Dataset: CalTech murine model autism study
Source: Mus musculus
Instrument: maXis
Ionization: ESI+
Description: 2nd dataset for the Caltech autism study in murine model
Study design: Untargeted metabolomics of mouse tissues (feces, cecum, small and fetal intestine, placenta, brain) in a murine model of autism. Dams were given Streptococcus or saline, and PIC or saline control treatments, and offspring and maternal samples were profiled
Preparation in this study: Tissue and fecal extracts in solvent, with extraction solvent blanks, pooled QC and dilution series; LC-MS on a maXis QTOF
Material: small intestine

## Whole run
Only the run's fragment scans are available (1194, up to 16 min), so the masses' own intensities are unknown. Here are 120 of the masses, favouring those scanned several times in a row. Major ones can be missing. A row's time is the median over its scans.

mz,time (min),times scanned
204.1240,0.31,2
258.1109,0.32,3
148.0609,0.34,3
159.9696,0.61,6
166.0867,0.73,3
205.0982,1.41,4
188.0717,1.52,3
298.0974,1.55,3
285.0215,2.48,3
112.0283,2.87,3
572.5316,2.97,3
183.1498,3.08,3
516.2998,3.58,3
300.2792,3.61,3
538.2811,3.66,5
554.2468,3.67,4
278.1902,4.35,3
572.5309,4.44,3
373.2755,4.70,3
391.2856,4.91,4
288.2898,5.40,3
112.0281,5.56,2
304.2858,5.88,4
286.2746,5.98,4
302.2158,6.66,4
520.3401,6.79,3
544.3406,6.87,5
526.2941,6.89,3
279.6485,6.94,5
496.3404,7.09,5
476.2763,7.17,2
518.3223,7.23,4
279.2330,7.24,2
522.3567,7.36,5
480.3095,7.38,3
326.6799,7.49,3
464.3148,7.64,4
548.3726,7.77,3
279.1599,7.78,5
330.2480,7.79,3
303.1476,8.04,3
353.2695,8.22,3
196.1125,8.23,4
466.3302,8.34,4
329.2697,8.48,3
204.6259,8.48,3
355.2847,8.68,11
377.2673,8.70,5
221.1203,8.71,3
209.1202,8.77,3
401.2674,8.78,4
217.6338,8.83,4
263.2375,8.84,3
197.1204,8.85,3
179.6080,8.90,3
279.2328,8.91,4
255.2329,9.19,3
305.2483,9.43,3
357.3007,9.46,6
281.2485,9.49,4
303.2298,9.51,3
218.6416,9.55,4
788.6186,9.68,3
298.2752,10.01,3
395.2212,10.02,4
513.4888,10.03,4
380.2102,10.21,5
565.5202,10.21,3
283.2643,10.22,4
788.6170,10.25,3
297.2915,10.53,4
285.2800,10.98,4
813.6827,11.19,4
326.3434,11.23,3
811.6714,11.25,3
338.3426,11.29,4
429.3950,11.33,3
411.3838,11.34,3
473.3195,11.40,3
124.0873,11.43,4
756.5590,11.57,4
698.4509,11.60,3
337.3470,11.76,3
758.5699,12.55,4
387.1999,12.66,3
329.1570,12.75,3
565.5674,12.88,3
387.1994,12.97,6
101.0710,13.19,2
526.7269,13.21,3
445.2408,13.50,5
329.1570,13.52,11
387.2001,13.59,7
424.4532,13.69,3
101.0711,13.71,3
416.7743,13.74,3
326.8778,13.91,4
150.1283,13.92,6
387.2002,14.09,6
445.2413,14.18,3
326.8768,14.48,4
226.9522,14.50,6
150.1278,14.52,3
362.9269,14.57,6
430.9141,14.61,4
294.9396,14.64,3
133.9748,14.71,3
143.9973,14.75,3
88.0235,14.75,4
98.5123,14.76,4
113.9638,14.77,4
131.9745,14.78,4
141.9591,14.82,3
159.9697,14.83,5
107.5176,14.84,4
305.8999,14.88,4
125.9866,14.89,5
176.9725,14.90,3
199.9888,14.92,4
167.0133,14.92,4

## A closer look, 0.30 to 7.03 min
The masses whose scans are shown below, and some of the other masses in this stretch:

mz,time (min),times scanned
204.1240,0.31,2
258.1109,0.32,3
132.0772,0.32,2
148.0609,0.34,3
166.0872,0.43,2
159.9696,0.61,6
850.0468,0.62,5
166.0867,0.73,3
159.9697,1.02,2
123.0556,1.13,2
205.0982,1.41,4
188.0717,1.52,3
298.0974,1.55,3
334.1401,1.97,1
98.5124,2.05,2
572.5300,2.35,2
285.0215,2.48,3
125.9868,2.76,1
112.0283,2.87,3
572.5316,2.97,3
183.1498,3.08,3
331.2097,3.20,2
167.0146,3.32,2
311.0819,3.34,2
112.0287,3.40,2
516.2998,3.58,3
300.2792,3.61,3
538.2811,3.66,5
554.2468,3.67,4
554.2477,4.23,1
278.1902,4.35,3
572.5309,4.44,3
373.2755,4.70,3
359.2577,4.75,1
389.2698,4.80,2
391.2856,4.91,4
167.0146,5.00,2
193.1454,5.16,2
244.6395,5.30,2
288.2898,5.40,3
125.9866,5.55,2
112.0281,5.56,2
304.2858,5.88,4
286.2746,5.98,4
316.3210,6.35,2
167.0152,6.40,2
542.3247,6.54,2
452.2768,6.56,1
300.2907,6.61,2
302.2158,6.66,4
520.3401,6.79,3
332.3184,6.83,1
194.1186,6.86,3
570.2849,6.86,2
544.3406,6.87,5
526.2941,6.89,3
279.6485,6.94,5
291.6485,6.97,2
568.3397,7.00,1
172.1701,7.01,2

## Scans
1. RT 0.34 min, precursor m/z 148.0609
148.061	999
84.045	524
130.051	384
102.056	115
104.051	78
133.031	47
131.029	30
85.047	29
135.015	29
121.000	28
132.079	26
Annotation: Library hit: glutamic acid; C5H9NO4; [M+H]+; OC(=O)C(N)CCC(=O)O.
Annotated peaks: 84.045 = C4H6NO+ loss of CH2O2 + H2O; 102.056 = C4H8NO2+ loss of CH2O2; 148.061 = precursor

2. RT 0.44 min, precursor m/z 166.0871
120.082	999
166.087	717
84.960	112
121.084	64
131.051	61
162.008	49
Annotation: [M+H]+ of C9H11NO2, probably Phenylalanine, NC(Cc1ccccc1)C(=O)O. A better scan would help confirm this. Confidence 0.83.
Annotated peaks: 120.082 = C8H10N+ phenylalanine immonium; 166.087 = precursor
Ranked candidates for C9H11NO2 [M+H]+: Phenylalanine, NC(Cc1ccccc1)C(=O)O: 0.83; other: 0.17

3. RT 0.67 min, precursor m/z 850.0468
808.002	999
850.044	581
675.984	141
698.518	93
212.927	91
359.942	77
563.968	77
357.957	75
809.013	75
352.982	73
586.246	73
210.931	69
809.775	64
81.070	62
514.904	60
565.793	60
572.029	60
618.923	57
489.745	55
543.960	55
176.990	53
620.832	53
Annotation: Losses from the precursor: C3H6 to 808.002.

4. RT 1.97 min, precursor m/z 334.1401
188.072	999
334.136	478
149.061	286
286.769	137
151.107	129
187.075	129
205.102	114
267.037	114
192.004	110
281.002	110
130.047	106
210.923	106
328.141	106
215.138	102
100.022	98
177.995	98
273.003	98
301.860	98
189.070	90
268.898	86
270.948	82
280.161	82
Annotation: C16H20N3O5+; most likely C16H19N3O5 as [M+H]+. No structure assigned.

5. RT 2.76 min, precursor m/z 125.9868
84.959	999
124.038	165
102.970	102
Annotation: Likely inorganic or metal-containing ion. A better scan would help confirm this. Confidence 0.65.

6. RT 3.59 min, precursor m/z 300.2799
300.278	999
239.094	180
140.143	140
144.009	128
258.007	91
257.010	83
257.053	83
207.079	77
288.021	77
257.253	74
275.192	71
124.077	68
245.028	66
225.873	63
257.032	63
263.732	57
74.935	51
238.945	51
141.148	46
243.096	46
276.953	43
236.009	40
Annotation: Unknown.

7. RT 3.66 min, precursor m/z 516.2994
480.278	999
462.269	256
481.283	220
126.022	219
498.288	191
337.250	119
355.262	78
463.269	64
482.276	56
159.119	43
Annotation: Putatively taurohyocholic acid (C26H45NO7S, [M+H]+): CC(CCC(=O)NCCS(=O)(=O)O)C1CCC2C3C(O)C(O)C4CC(O)CCC4(C)C3CCC12C. Compound class: Lipids and lipid-like molecules / Steroids and steroid derivatives.
Annotated peaks: 126.022 = C2H8NO3S+; 337.250 = C24H33O+; 355.262 = C24H35O2+; 462.269 = C26H40NO4S+ loss of 3 H2O; 463.269 = C23H43O7S+ loss of C3H3N; 480.278 = C26H42NO5S+ loss of 2 H2O; 498.288 = C26H44NO6S+ loss of H2O

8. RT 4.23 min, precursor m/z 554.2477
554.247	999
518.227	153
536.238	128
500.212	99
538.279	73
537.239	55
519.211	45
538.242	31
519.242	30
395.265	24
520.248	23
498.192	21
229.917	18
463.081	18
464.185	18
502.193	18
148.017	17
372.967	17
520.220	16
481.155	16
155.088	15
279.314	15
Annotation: Losses from the precursor: H2O to 536.238, H2O + NH3 to 519.211, 2 H2O to 518.227.

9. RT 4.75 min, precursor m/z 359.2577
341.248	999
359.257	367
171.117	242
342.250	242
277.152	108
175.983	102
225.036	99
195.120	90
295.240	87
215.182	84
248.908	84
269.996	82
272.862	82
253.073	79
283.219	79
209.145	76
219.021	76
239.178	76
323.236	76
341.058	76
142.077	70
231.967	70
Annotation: Composition C23H35O3+; not identified further. Confidence 0.96.
Annotated peaks: 171.117 = C13H15+ loss of C10H20O3; 239.178 = C18H23+ loss of C5H12O3; 295.240 = C22H31+ loss of CH2O2 + H2O; 323.236 = C23H31O+ loss of 2 H2O; 341.248 = C23H33O2+ loss of H2O; 359.257 = precursor

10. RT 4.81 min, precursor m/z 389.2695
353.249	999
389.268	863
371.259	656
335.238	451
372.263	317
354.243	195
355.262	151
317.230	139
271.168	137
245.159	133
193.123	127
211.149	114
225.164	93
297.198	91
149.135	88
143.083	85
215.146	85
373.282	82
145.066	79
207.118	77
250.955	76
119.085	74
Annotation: Composition C24H37O4+; not identified further. Confidence 1.00. Likely class: Steroids and steroid derivatives.
Annotated peaks: 119.085 = C9H11+; 193.123 = C12H17O2+ loss of C12H20O2; 211.149 = C16H19+ loss of C8H18O4; 225.164 = C17H21+ loss of C7H16O4; 271.168 = C18H23O2+ loss of C6H14O2; 335.238 = C24H31O+ loss of 3 H2O; 353.249 = C24H33O2+ loss of 2 H2O; 371.259 = C24H35O3+ loss of H2O; 389.268 = precursor
Ranked candidates: 3,12-Diketocholanic acid, CC(CCC(=O)O)C1CCC2C3CCC4CC(=O)CCC4(C)C3CC(=O)C12C as [M+H]+: 0.07; 3beta-Hydroxy-11-oxo-5beta-chol-8-en-24-oic Acid, CC(CCC(=O)O)C1CCC2C3=C(C(=O)CC21C)C1(C)CCC(O)CC1CC3 as [M+H]+: 0.05; 7-Ketodeoxycholic acid, CC(CCC(=O)O)C1CCC2C3C(=O)CC4CC(O)CCC4(C)C3CC(O)C12C as [M+H-H2O]+: 0.05; 3beta,7alpha,12alpha-Trihydroxychol-5-en-24-oic Acid, CC(CCC(=O)O)C1CCC2C3C(O)C=C4CC(O)CCC4(C)C3CC(O)C12C as [M+H-H2O]+: 0.04; other: 0.79

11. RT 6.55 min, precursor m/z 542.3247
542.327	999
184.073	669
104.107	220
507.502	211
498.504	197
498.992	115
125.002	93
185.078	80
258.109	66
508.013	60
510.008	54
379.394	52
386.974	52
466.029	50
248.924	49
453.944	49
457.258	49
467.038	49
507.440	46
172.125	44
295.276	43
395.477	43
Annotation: Lipid: LPC 20:5 (C28H48NO7P, [M+H]+).
Annotated peaks: 104.107 = C5H14NO+; 184.073 = C5H15NO4P+; 258.109 = C8H21NO6P+; 542.327 = precursor

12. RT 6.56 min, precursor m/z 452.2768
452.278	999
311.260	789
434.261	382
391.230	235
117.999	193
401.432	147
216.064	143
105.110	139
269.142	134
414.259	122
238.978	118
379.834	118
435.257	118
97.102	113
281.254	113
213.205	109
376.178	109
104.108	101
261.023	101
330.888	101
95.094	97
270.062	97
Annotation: LPE 16:1, C21H42NO7P, [M+H]+; lysophosphatidylethanolamine by its class-specific fragments.
Annotated peaks: 414.259 = C18H41NO7P+ loss of C3H2; 452.278 = precursor

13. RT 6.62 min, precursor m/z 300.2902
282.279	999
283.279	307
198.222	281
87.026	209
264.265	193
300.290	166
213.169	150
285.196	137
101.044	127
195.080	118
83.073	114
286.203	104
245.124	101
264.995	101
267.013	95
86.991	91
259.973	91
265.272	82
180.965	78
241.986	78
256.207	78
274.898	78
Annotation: Composition C18H38NO2+; not identified further.

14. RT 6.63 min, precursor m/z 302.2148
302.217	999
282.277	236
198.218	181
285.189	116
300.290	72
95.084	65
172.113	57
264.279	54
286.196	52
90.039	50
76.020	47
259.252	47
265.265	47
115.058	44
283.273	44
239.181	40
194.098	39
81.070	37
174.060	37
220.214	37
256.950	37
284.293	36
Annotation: Losses from the precursor: NH3 to 285.189.

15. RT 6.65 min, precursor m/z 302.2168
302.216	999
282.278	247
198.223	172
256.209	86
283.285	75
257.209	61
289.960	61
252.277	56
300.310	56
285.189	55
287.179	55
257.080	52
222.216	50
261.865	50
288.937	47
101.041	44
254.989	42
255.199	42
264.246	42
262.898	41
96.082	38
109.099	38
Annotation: Best ion formula, uncertain: C16H32NO2S+. A better scan would help confirm this.

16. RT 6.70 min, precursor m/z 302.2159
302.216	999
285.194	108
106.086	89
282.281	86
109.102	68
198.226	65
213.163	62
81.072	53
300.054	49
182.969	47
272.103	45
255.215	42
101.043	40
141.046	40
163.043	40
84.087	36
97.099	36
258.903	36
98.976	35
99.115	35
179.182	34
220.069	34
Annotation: Best ion formula, uncertain: C16H32NO2S+. A better scan would help confirm this.

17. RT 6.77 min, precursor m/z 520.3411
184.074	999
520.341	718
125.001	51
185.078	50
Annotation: Tentatively the lipid LPC 18:2 (C26H50NO7P, [M+H]+). A better scan would help confirm this. Confidence 0.54.

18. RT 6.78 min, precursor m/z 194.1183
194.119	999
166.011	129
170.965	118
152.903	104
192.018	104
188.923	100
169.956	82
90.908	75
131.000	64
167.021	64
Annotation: Best ion formula, uncertain: C11H16NO2+. A better scan would help confirm this.

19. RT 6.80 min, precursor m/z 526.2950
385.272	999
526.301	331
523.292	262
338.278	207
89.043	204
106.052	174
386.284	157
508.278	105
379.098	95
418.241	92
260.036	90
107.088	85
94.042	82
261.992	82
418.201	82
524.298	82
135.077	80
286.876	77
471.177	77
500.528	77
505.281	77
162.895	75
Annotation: Best ion formula, uncertain: C27H45NO7P+. Confidence 0.58. Likely class: Glycerophospholipids.
Annotated peaks: 385.272 = C25H37O3+ loss of C2H8NO4P; 418.201 = C19H33NO7P+ loss of C8H12; 508.278 = C27H43NO6P+ loss of H2O

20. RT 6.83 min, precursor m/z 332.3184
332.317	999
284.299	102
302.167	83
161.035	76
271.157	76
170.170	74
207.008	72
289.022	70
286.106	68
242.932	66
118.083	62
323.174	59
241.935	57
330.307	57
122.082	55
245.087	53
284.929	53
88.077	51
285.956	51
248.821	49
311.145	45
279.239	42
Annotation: Best ion formula, uncertain: C19H42NO3+. A better scan would help confirm this.

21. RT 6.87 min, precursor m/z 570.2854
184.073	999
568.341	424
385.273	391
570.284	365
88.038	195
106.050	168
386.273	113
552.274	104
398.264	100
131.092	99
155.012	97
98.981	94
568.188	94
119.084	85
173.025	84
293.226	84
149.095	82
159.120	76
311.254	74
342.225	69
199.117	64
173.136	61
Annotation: Tentatively the lipid LPS 22:6 (C28H44NO9P, [M+H]+). Confidence 0.64.
Annotated peaks: 88.038 = C3H6NO2+; 106.050 = C3H8NO3+; 119.084 = C9H11+; 149.095 = C10H13O+; 184.073 = C5H15NO4P+; 293.226 = C22H29+; 342.225 = C18H32NO5+; 552.274 = C28H43NO8P+ loss of H2O; 570.284 = precursor

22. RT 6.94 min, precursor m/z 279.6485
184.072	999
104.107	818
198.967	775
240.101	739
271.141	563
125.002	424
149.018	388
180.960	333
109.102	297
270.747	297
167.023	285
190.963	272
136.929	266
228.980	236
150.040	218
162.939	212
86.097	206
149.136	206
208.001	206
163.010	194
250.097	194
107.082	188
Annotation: No annotation.

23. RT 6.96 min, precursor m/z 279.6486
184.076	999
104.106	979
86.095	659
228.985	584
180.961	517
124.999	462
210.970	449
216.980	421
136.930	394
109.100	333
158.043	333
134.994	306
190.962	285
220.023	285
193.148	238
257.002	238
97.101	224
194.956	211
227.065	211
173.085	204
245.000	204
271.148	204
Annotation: Unassigned.

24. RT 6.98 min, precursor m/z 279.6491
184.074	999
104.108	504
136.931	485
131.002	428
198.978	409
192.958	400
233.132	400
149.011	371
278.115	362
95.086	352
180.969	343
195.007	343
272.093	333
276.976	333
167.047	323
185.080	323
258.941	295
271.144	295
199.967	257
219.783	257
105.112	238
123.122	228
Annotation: No confident match or formula.

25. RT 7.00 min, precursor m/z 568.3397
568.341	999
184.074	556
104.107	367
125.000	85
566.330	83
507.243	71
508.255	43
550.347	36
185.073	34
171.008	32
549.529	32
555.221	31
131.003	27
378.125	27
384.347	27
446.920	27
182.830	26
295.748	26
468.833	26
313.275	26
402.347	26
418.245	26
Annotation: [M+H]+ of LPC 22:6, C30H50NO7P (rule-based lipid annotation).
Annotated peaks: 104.107 = C5H14NO+; 125.000 = C2H6O4P+; 184.074 = C5H15NO4P+; 313.275 = C19H37O3+; 384.347 = C23H46NO3+ loss of C7H5O4P; 568.341 = precursor

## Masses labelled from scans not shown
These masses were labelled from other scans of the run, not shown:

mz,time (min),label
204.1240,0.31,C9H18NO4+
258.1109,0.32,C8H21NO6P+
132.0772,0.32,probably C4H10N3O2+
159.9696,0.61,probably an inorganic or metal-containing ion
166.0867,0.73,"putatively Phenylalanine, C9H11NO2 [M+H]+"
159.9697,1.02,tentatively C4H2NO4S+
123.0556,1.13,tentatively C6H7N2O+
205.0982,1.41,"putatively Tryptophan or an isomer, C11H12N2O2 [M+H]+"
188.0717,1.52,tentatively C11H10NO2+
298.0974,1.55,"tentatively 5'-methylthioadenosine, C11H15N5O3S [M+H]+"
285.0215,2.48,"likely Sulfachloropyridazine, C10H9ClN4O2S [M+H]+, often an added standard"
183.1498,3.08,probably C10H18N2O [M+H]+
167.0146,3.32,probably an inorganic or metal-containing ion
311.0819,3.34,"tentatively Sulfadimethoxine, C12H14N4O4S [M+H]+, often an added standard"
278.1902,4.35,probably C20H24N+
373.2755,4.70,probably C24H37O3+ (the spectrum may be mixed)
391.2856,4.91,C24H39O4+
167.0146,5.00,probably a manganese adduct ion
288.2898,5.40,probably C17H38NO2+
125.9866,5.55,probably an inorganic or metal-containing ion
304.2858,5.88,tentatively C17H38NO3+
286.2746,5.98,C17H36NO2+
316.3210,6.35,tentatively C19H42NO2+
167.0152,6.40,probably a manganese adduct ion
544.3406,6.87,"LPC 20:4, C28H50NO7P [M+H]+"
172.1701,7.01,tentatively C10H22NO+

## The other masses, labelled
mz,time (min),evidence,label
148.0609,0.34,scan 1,"putatively glutamic acid, C5H9NO4 [M+H]+"
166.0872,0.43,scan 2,"likely Phenylalanine, C9H11NO2 [M+H]+"
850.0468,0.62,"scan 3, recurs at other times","unassigned (perhaps background, or a peak's tail)"
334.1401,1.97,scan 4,probably C16H19N3O5 [M+H]+
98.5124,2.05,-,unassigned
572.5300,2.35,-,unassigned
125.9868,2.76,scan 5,probably an inorganic or metal-containing ion
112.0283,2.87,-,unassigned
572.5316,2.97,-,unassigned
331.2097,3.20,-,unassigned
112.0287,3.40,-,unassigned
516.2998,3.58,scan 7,"putatively taurohyocholic acid, C26H45NO7S [M+H]+"
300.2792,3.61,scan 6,unassigned
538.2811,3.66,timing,probably [M+Na]+ of the molecule that gives 516.2998 (putatively taurohyocholic acid)
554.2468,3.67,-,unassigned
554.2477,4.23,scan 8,unassigned
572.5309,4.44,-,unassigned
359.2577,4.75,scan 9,C23H35O3+
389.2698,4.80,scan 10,C24H37O4+
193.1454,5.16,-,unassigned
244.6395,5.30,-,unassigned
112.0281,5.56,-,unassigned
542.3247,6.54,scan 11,"LPC 20:5, C28H48NO7P [M+H]+"
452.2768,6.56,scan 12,"LPE 16:1, C21H42NO7P [M+H]+"
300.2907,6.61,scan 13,probably C18H38NO2+
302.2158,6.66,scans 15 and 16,tentatively C16H32NO2S+
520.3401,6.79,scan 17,"tentatively LPC 18:2, C26H50NO7P [M+H]+"
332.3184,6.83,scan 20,tentatively C19H42NO3+
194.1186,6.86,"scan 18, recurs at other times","tentatively C11H16NO2+ (perhaps background, or a peak's tail)"
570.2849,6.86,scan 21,"tentatively LPS 22:6, C28H44NO9P [M+H]+"
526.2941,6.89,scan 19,tentatively C27H45NO7P+
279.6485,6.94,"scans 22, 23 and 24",unassigned
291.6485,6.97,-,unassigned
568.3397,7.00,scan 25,"LPC 22:6, C30H50NO7P [M+H]+"

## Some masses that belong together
- At 3.58 min, 2 masses probably come from one molecule, putatively taurohyocholic acid (C26H45NO7S): 516.2998 [M+H]+ and 538.2811 [M+Na]+.